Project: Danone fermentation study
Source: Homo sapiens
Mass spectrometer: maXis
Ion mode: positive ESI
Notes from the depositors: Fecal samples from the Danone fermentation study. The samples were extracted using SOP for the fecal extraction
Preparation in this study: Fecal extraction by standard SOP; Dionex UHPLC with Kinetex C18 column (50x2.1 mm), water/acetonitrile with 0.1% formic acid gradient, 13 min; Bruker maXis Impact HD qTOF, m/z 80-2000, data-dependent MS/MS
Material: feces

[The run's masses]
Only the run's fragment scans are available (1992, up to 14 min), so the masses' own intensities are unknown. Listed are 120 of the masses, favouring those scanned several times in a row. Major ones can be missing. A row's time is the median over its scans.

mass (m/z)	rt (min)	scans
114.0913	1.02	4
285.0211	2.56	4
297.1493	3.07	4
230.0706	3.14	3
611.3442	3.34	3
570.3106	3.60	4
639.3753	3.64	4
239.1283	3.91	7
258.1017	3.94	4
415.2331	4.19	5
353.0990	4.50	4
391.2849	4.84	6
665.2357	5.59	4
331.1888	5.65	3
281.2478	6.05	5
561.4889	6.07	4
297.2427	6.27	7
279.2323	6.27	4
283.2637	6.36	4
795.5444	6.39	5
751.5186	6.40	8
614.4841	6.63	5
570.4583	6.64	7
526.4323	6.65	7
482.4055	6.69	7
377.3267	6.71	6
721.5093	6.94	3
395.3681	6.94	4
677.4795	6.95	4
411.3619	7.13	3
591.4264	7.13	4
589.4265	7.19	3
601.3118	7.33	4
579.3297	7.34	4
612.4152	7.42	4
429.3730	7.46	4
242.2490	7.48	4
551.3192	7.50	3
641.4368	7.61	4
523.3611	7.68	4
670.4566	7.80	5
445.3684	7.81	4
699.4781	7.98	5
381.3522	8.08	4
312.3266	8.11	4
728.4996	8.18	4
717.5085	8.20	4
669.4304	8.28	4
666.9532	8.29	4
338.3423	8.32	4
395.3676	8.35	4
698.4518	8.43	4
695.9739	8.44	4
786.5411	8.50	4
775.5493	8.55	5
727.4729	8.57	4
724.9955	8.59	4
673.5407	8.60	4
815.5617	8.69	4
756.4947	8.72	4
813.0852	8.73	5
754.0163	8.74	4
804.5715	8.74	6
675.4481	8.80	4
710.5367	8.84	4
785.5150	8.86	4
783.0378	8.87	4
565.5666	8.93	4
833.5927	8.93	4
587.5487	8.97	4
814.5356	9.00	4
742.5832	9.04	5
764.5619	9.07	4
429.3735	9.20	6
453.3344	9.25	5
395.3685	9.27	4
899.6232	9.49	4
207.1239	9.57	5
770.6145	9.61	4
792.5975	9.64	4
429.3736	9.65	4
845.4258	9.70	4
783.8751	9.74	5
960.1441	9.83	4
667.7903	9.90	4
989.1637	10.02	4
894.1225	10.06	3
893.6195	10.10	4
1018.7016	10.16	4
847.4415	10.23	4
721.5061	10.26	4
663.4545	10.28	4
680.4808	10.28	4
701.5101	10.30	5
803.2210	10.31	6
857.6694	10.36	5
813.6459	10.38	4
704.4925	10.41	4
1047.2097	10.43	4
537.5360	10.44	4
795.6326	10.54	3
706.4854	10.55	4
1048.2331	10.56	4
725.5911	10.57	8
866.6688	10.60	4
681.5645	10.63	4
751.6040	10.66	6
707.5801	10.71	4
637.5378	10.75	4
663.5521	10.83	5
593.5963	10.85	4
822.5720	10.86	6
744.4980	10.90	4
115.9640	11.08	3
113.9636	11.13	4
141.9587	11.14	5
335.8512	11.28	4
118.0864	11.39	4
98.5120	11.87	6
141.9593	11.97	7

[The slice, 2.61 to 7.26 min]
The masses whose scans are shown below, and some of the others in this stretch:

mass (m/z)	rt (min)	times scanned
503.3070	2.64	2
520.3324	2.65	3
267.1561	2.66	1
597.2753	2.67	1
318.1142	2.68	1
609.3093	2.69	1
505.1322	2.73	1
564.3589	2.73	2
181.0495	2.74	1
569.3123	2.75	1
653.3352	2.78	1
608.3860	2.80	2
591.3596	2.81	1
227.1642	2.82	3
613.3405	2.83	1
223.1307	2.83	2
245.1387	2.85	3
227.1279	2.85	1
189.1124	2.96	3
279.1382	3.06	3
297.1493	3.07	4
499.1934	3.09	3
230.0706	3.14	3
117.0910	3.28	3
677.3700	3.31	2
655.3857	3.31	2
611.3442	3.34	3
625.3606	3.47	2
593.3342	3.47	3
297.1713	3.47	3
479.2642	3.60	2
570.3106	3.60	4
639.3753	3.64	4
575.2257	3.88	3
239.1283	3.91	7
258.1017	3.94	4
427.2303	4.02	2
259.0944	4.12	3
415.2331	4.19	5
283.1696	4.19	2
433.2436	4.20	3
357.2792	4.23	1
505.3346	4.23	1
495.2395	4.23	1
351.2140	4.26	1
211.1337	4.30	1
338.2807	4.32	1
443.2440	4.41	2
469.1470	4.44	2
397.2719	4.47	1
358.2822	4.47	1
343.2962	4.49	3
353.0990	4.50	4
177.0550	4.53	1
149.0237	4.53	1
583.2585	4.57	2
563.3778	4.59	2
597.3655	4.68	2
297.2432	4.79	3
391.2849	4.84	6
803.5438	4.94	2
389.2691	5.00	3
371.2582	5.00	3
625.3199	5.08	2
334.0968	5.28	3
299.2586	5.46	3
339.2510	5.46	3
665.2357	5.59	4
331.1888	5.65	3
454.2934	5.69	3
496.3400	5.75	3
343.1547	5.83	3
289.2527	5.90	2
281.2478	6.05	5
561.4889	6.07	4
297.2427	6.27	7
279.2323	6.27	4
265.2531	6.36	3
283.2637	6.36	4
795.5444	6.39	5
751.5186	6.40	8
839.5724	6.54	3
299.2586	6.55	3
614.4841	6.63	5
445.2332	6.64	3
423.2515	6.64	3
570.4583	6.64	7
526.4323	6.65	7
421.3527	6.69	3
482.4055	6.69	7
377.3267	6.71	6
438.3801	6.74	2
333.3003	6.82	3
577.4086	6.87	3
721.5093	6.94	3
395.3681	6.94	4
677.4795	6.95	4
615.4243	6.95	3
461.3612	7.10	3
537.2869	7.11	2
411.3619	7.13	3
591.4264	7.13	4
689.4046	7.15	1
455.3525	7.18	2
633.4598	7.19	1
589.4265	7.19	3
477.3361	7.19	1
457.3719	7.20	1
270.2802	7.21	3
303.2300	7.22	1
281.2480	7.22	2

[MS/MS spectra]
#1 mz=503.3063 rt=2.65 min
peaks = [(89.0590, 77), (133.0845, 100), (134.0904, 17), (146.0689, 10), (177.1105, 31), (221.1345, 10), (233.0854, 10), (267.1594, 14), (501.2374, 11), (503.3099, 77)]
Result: Unknown.

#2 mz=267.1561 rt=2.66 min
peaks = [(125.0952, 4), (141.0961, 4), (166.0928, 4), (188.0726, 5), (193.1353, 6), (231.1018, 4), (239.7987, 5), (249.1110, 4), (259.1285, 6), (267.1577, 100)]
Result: Tentative composition C13H24NaO4+. A better scan would help confirm this.

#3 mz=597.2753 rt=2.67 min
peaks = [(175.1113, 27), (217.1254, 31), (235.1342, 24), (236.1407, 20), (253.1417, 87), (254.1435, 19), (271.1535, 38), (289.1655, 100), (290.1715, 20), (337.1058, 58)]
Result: Ion C26H45O15+, likely [M+H]+ of C26H44O15; structure open.

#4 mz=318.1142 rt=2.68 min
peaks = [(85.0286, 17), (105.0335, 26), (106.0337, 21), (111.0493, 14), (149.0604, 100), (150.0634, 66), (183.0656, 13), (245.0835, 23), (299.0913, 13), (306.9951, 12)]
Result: Small ions: 85.0286 C4H5O2+.

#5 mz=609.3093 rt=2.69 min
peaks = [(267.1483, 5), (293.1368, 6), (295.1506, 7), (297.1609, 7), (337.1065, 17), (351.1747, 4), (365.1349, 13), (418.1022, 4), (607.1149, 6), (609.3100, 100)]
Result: Composition C26H50NaO14+; not identified further. This ion alone may not settle the call.

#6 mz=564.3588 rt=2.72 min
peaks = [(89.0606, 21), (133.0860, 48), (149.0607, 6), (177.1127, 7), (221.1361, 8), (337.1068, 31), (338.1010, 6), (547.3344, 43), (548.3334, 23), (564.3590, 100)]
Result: Likely dodecaethylene glycol, OCCOCCOCCOCCOCCOCCOCCOCCOCCOCCOCCOCCO (C24H50O13, [M+NH4]+).
Candidates for C24H50O13 [M+NH4]+, with the chance of each:
- dodecaethylene glycol, OCCOCCOCCOCCOCCOCCOCCOCCOCCOCCOCCOCCO (0.82)
- COC(COCCOCCOCCOCCOCCOCCOCCOCCOCCOCCO)OC (0.06)
- not listed (0.12)
Fragment ions:
- 89.0606 C4H9O2+ from *CCOCCO
- 133.0860 C6H13O3+ from *CCOCCOCCO
- 177.1127 C8H17O4+ from *CCOCCOCCOCCO
- 547.3344 C24H51O13+ loss of NH3
- 564.3590 precursor

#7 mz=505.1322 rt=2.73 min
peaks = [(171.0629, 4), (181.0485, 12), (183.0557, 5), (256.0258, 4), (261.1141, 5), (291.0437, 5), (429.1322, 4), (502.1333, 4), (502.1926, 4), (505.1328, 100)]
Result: Tentative composition C22H26NaO12+. A better scan would help confirm this.

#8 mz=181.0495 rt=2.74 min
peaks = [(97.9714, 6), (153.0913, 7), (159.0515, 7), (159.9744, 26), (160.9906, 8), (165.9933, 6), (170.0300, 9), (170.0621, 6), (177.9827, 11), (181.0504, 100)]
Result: Tentative composition C9H9O4+. A better scan would help confirm this.

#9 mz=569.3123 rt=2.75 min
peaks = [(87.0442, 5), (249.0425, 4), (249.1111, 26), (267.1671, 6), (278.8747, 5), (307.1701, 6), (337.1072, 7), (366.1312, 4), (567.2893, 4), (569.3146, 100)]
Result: Comes out with scan 6, and together they fit one molecule, C24H50O13, as [M+NH4]+ there and [M+Na]+ here. The ion is then C24H50NaO13+.

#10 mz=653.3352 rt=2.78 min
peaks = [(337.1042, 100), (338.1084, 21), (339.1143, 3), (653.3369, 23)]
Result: Tentative composition C28H54NaO15+. This ion alone may not settle the call.

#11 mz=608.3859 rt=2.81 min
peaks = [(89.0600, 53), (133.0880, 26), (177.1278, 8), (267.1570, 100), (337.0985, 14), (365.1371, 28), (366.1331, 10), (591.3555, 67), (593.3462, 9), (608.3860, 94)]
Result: Tentative composition C26H58NO14+.

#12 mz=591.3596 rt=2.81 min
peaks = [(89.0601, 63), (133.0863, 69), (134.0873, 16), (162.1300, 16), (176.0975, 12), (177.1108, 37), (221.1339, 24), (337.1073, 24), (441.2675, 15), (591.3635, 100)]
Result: Small ions: 133.0863 C6H13O3+, 89.0601 C4H9O2+. Commonly read as 133.0863 (polyethylene glycol unit), 89.0601 (polyethylene glycol unit), though other structures fit.

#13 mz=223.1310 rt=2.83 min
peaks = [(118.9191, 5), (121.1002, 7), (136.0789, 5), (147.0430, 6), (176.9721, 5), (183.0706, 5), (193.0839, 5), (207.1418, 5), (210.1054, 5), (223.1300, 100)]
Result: Tentative composition C11H20NaO3+. A better scan would help confirm this.

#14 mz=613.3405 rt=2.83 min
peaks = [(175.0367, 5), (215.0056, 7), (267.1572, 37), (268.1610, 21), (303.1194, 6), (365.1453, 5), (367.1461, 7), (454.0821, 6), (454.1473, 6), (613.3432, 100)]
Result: Composition C26H54NaO14+; not identified further. This ion alone may not settle the call.

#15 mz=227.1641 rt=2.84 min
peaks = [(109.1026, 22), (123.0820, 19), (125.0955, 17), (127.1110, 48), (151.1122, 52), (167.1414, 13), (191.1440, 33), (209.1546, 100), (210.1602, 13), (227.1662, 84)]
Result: Neutral losses: H2O to 209.1546, 2 H2O to 191.1440. Small ions: 151.1122 C10H15O+.

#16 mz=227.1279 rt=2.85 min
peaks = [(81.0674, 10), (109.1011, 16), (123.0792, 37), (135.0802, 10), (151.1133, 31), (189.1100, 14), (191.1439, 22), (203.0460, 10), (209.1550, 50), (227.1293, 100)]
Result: Small ions: 135.0802 C9H11O+, 109.1011 C8H13+.

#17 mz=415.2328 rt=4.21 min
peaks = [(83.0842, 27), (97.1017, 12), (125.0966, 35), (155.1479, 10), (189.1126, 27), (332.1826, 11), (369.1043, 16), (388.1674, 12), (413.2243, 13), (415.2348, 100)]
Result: Tentative composition C21H35O8+.

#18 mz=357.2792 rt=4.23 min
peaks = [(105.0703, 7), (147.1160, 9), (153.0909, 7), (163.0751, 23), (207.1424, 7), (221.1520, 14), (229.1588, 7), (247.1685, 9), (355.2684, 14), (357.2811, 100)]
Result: Small ions: 105.0703 C8H9+.

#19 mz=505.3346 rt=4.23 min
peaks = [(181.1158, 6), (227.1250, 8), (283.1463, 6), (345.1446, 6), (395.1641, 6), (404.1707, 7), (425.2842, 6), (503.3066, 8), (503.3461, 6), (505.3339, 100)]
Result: Tentative composition C24H50NaO9+. This ion alone may not settle the call.

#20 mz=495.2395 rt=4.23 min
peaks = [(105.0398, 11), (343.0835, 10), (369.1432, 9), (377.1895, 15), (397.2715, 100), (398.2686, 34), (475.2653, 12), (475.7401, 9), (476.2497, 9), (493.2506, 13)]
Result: Tentative composition C24H40NaO7S+.
Fragment ions:
- 397.2715 C24H38NaO3+ loss of H2O4S

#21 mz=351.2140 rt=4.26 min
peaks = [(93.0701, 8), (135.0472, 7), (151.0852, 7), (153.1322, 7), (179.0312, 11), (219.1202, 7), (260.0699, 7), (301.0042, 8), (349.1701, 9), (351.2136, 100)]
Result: Tentative composition C18H32NaO5+. This ion alone may not settle the call.

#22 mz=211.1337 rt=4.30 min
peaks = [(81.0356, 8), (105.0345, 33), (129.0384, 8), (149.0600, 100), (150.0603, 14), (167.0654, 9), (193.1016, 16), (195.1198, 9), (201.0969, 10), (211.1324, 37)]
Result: Ion C12H19O3+, likely [M+H]+ of C12H18O3; structure open. A better scan would help confirm this.
Fragment ions:
- 149.0600 C9H9O2+
- 211.1324 precursor

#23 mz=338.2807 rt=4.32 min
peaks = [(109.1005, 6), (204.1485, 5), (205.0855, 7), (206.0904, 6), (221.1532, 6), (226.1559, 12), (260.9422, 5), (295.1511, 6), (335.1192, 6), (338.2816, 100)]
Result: Tentative composition C19H36N3O2+. A better scan would help confirm this.

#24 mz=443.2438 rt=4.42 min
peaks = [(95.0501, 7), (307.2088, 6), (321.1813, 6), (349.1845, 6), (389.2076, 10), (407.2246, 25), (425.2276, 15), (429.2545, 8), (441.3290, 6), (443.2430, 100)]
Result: Tentative composition C26H35O6+.

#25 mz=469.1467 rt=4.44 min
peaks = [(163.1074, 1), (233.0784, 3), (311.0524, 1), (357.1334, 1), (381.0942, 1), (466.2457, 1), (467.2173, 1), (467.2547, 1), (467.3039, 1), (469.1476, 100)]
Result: Tentative composition C23H26NaO9+.

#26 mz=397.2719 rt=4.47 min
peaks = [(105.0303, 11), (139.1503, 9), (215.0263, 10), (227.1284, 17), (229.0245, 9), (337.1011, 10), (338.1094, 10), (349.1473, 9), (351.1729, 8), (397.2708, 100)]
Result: Tentative composition C24H38NaO3+. A better scan would help confirm this.

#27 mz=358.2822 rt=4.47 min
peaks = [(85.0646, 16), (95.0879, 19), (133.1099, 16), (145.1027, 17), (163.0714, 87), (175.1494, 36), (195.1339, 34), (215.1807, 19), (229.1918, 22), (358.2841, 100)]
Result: Tentative composition C24H37O2+. What was isolated is the M+1 isotope of that ion.

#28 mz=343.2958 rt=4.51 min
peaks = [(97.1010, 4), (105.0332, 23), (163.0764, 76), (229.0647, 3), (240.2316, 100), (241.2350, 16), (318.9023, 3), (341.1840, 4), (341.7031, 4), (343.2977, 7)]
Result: Tentative composition C19H39N2O3+. A better scan would help confirm this.
Fragment ions:
- 97.1010 C7H13+
- 105.0332 C7H5O+
- 240.2316 C15H30NO+
- 343.2977 precursor

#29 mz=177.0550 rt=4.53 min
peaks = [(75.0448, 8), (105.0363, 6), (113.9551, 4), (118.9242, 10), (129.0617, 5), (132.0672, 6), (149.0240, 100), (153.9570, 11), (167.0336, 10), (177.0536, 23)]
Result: Composition C10H9O3+; not identified further. A better scan would help confirm this.
Candidates for C10H10O4 [M+H-H2O]+, with the chance of each:
- Monoethyl phthalate, CCOC(=O)c1ccccc1C(=O)O (0.32)
- not listed (0.68)
Fragment ions:
- 149.0240 C8H5O3+ loss of C2H4
- 177.0536 precursor

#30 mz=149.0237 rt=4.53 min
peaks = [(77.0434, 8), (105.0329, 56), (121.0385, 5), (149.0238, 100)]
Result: Tentative composition C8H5O3+.
Fragment ions:
- 105.0329 C7H5O+ loss of CO2
- 149.0238 precursor

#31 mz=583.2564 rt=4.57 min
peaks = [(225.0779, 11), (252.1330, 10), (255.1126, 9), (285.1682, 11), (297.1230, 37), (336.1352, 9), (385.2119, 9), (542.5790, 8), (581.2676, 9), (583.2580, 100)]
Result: Tentative composition C33H35N4O6+. A better scan would help confirm this.
Fragment ions:
- 225.0779 C12H9N4O+
- 255.1126 C15H15N2O2+
- 285.1682 C13H23N3O4+•
- 297.1230 C17H17N2O3+
- 336.1352 C19H18N3O3+
- 385.2119 C22H29N2O4+
- 583.2580 precursor

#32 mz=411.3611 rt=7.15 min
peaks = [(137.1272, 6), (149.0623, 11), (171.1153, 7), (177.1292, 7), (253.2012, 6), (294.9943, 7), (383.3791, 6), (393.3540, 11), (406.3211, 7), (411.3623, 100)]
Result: Tentative composition C29H47O+. A better scan would help confirm this.

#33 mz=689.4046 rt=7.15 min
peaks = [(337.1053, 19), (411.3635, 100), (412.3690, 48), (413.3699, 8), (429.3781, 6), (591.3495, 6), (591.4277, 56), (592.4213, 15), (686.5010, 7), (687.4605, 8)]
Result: Tentative composition C35H62O11P+. A better scan would help confirm this.
Fragment ions:
- 337.1053 C13H22O8P+
- 411.3635 C29H47O+
- 591.4277 C35H59O7+ loss of H3PO4

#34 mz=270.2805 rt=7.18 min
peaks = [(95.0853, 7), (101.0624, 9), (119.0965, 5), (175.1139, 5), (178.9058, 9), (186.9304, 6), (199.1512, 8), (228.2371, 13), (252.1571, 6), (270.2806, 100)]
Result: Tentative composition C17H36NO+. A better scan would help confirm this.

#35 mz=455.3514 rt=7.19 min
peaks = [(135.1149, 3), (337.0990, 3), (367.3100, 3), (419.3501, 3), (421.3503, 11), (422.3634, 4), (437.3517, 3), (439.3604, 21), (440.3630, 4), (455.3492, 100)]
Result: Tentative composition C30H47O3+.

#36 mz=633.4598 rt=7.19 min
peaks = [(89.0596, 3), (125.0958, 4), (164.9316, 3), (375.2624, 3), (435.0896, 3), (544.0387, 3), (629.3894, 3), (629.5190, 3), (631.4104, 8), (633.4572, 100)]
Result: Small ions: 125.0958 C8H13O+, 89.0596 C4H9O2+. Commonly read as 89.0596 (polyethylene glycol unit), though other structures fit.

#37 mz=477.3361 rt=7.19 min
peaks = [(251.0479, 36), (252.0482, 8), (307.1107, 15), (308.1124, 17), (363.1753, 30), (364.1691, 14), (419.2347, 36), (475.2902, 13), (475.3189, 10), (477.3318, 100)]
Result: Tentative composition C30H46NaO3+. This ion alone may not settle the call.

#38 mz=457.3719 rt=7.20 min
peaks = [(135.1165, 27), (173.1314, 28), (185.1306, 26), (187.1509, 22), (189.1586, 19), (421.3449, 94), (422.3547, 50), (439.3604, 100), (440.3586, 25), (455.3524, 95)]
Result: Neutral losses: H2O to 439.3604. Small ions: 135.1165 C10H15+.

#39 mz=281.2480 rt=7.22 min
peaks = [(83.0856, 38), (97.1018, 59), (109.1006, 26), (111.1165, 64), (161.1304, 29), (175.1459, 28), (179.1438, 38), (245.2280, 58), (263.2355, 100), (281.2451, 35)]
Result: Composition C18H33O2+; not identified further. A better scan would help confirm this.

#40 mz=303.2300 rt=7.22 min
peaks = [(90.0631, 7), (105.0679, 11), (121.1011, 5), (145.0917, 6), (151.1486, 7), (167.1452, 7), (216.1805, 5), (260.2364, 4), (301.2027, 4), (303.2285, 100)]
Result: Tentative composition C18H32NaO2+. A better scan would help confirm this.

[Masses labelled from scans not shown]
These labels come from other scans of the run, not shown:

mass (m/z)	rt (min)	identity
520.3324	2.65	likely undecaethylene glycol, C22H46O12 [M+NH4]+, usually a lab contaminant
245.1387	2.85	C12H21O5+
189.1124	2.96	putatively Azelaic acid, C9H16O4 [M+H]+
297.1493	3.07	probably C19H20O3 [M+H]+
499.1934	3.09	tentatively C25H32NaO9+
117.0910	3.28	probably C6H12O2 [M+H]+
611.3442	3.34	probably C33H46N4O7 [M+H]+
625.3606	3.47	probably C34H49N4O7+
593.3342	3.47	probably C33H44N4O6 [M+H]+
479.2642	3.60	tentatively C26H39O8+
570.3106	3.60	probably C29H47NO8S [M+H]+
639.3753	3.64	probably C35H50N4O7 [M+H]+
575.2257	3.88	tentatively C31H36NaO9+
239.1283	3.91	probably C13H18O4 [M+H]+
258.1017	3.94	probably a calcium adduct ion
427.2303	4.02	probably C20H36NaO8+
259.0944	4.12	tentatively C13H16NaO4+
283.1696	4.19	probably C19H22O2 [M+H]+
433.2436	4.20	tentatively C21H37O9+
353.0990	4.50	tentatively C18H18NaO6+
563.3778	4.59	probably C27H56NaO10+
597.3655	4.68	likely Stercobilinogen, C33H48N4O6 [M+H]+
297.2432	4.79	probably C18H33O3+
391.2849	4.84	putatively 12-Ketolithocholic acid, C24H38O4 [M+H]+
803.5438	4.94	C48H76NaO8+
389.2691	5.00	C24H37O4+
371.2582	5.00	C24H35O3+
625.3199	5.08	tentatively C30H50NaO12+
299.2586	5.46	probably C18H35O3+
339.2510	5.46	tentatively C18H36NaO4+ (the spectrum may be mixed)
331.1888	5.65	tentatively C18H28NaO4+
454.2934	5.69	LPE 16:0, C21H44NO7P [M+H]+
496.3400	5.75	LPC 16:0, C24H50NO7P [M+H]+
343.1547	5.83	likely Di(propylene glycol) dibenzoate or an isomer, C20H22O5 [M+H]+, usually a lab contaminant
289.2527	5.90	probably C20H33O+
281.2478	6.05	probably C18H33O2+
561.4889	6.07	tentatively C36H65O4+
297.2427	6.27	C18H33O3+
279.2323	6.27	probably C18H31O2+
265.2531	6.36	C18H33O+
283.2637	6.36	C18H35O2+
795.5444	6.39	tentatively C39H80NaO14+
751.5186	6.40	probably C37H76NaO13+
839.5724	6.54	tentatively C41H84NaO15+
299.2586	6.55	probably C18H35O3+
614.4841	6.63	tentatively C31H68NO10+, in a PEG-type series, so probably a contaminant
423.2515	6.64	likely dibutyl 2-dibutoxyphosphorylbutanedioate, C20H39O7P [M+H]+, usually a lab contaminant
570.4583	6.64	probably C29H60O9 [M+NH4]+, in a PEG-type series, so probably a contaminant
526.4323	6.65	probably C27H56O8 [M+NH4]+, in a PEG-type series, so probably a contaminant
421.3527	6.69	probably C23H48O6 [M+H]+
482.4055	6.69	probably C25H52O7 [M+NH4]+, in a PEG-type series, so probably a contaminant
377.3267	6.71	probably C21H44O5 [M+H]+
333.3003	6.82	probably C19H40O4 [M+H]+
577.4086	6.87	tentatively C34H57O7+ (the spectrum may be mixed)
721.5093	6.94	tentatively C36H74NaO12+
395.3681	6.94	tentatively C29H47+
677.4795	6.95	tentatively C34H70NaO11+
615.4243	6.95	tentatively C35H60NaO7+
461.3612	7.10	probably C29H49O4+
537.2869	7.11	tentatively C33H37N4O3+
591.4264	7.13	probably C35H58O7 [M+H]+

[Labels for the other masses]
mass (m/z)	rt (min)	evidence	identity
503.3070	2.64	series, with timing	probably [M+H]+ of the molecule that gives 520.3324 (likely undecaethylene glycol), usually a lab contaminant
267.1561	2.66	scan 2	tentatively C13H24NaO4+
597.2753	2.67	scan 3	probably C26H44O15 [M+H]+
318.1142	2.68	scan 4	no label
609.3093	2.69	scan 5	probably C26H50NaO14+, in a PEG-type series, so probably a contaminant
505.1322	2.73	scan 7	tentatively C22H26NaO12+
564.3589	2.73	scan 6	likely dodecaethylene glycol, C24H50O13 [M+NH4]+, usually a lab contaminant
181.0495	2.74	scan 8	tentatively C9H9O4+
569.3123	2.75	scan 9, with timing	probably [M+Na]+ of the molecule that gives 564.3589 (likely dodecaethylene glycol), usually a lab contaminant
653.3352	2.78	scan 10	tentatively C28H54NaO15+, in a PEG-type series, so probably a contaminant
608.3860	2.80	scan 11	tentatively C26H58NO14+
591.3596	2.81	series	likely an ethoxylated polymer, one of a series with steps of C2H4O
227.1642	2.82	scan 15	no label
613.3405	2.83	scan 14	probably C26H54NaO14+
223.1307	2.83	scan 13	tentatively C11H20NaO3+
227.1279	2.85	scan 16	no label
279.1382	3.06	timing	probably [M+H-H2O]+ of the molecule that gives 297.1493 (C19H20O3)
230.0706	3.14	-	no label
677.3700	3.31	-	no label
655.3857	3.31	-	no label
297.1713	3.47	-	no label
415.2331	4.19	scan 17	tentatively C21H35O8+
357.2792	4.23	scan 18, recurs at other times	no label (perhaps background, or a peak's tail)
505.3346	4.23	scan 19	tentatively C24H50NaO9+
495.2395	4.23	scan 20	tentatively C24H40NaO7S+
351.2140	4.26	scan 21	tentatively C18H32NaO5+
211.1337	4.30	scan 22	probably C12H18O3 [M+H]+
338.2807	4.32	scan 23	tentatively C19H36N3O2+
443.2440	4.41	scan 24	tentatively C26H35O6+
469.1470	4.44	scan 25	tentatively C23H26NaO9+
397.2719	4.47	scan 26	tentatively C24H38NaO3+
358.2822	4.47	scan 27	perhaps an isotope peak of C24H37O2+
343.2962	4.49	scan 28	tentatively C19H39N2O3+
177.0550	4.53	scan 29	probably C10H9O3+
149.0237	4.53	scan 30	tentatively C8H5O3+
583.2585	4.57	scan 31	tentatively C33H35N4O6+
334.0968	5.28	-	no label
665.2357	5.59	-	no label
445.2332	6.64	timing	probably [M+Na]+ of the molecule that gives 423.2515 (likely dibutyl 2-dibutoxyphosphorylbutanedioate), usually a lab contaminant
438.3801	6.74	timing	probably [M+NH4]+ of the molecule that gives 421.3527 (C23H48O6)
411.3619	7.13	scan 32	tentatively C29H47O+
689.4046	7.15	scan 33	tentatively C35H62O11P+
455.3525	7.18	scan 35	tentatively C30H47O3+
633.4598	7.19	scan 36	no label
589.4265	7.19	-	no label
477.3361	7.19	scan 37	tentatively C30H46NaO3+
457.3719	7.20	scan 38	no label
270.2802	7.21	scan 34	tentatively C17H36NO+
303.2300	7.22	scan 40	tentatively C18H32NaO2+
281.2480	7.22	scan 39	probably C18H33O2+

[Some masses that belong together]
- At 2.65 min, 2 masses probably come from one molecule, likely undecaethylene glycol (C22H46O12), usually a lab contaminant: 520.3324 [M+NH4]+ and 503.3070 [M+H]+.
- At 2.73 min, 2 masses probably come from one molecule, likely dodecaethylene glycol (C24H50O13), usually a lab contaminant: 564.3589 [M+NH4]+ and 569.3123 [M+Na]+.
- At 3.07 min, 2 masses probably come from one molecule, C19H20O3: 297.1493 [M+H]+ and 279.1382 [M+H-H2O]+.
- At 6.64 min, 2 masses probably come from one molecule, likely dibutyl 2-dibutoxyphosphorylbutanedioate (C20H39O7P), usually a lab contaminant: 423.2515 [M+H]+ and 445.2332 [M+Na]+.
- At 6.69 min, 2 masses probably come from one molecule, C23H48O6: 421.3527 [M+H]+ and 438.3801 [M+NH4]+.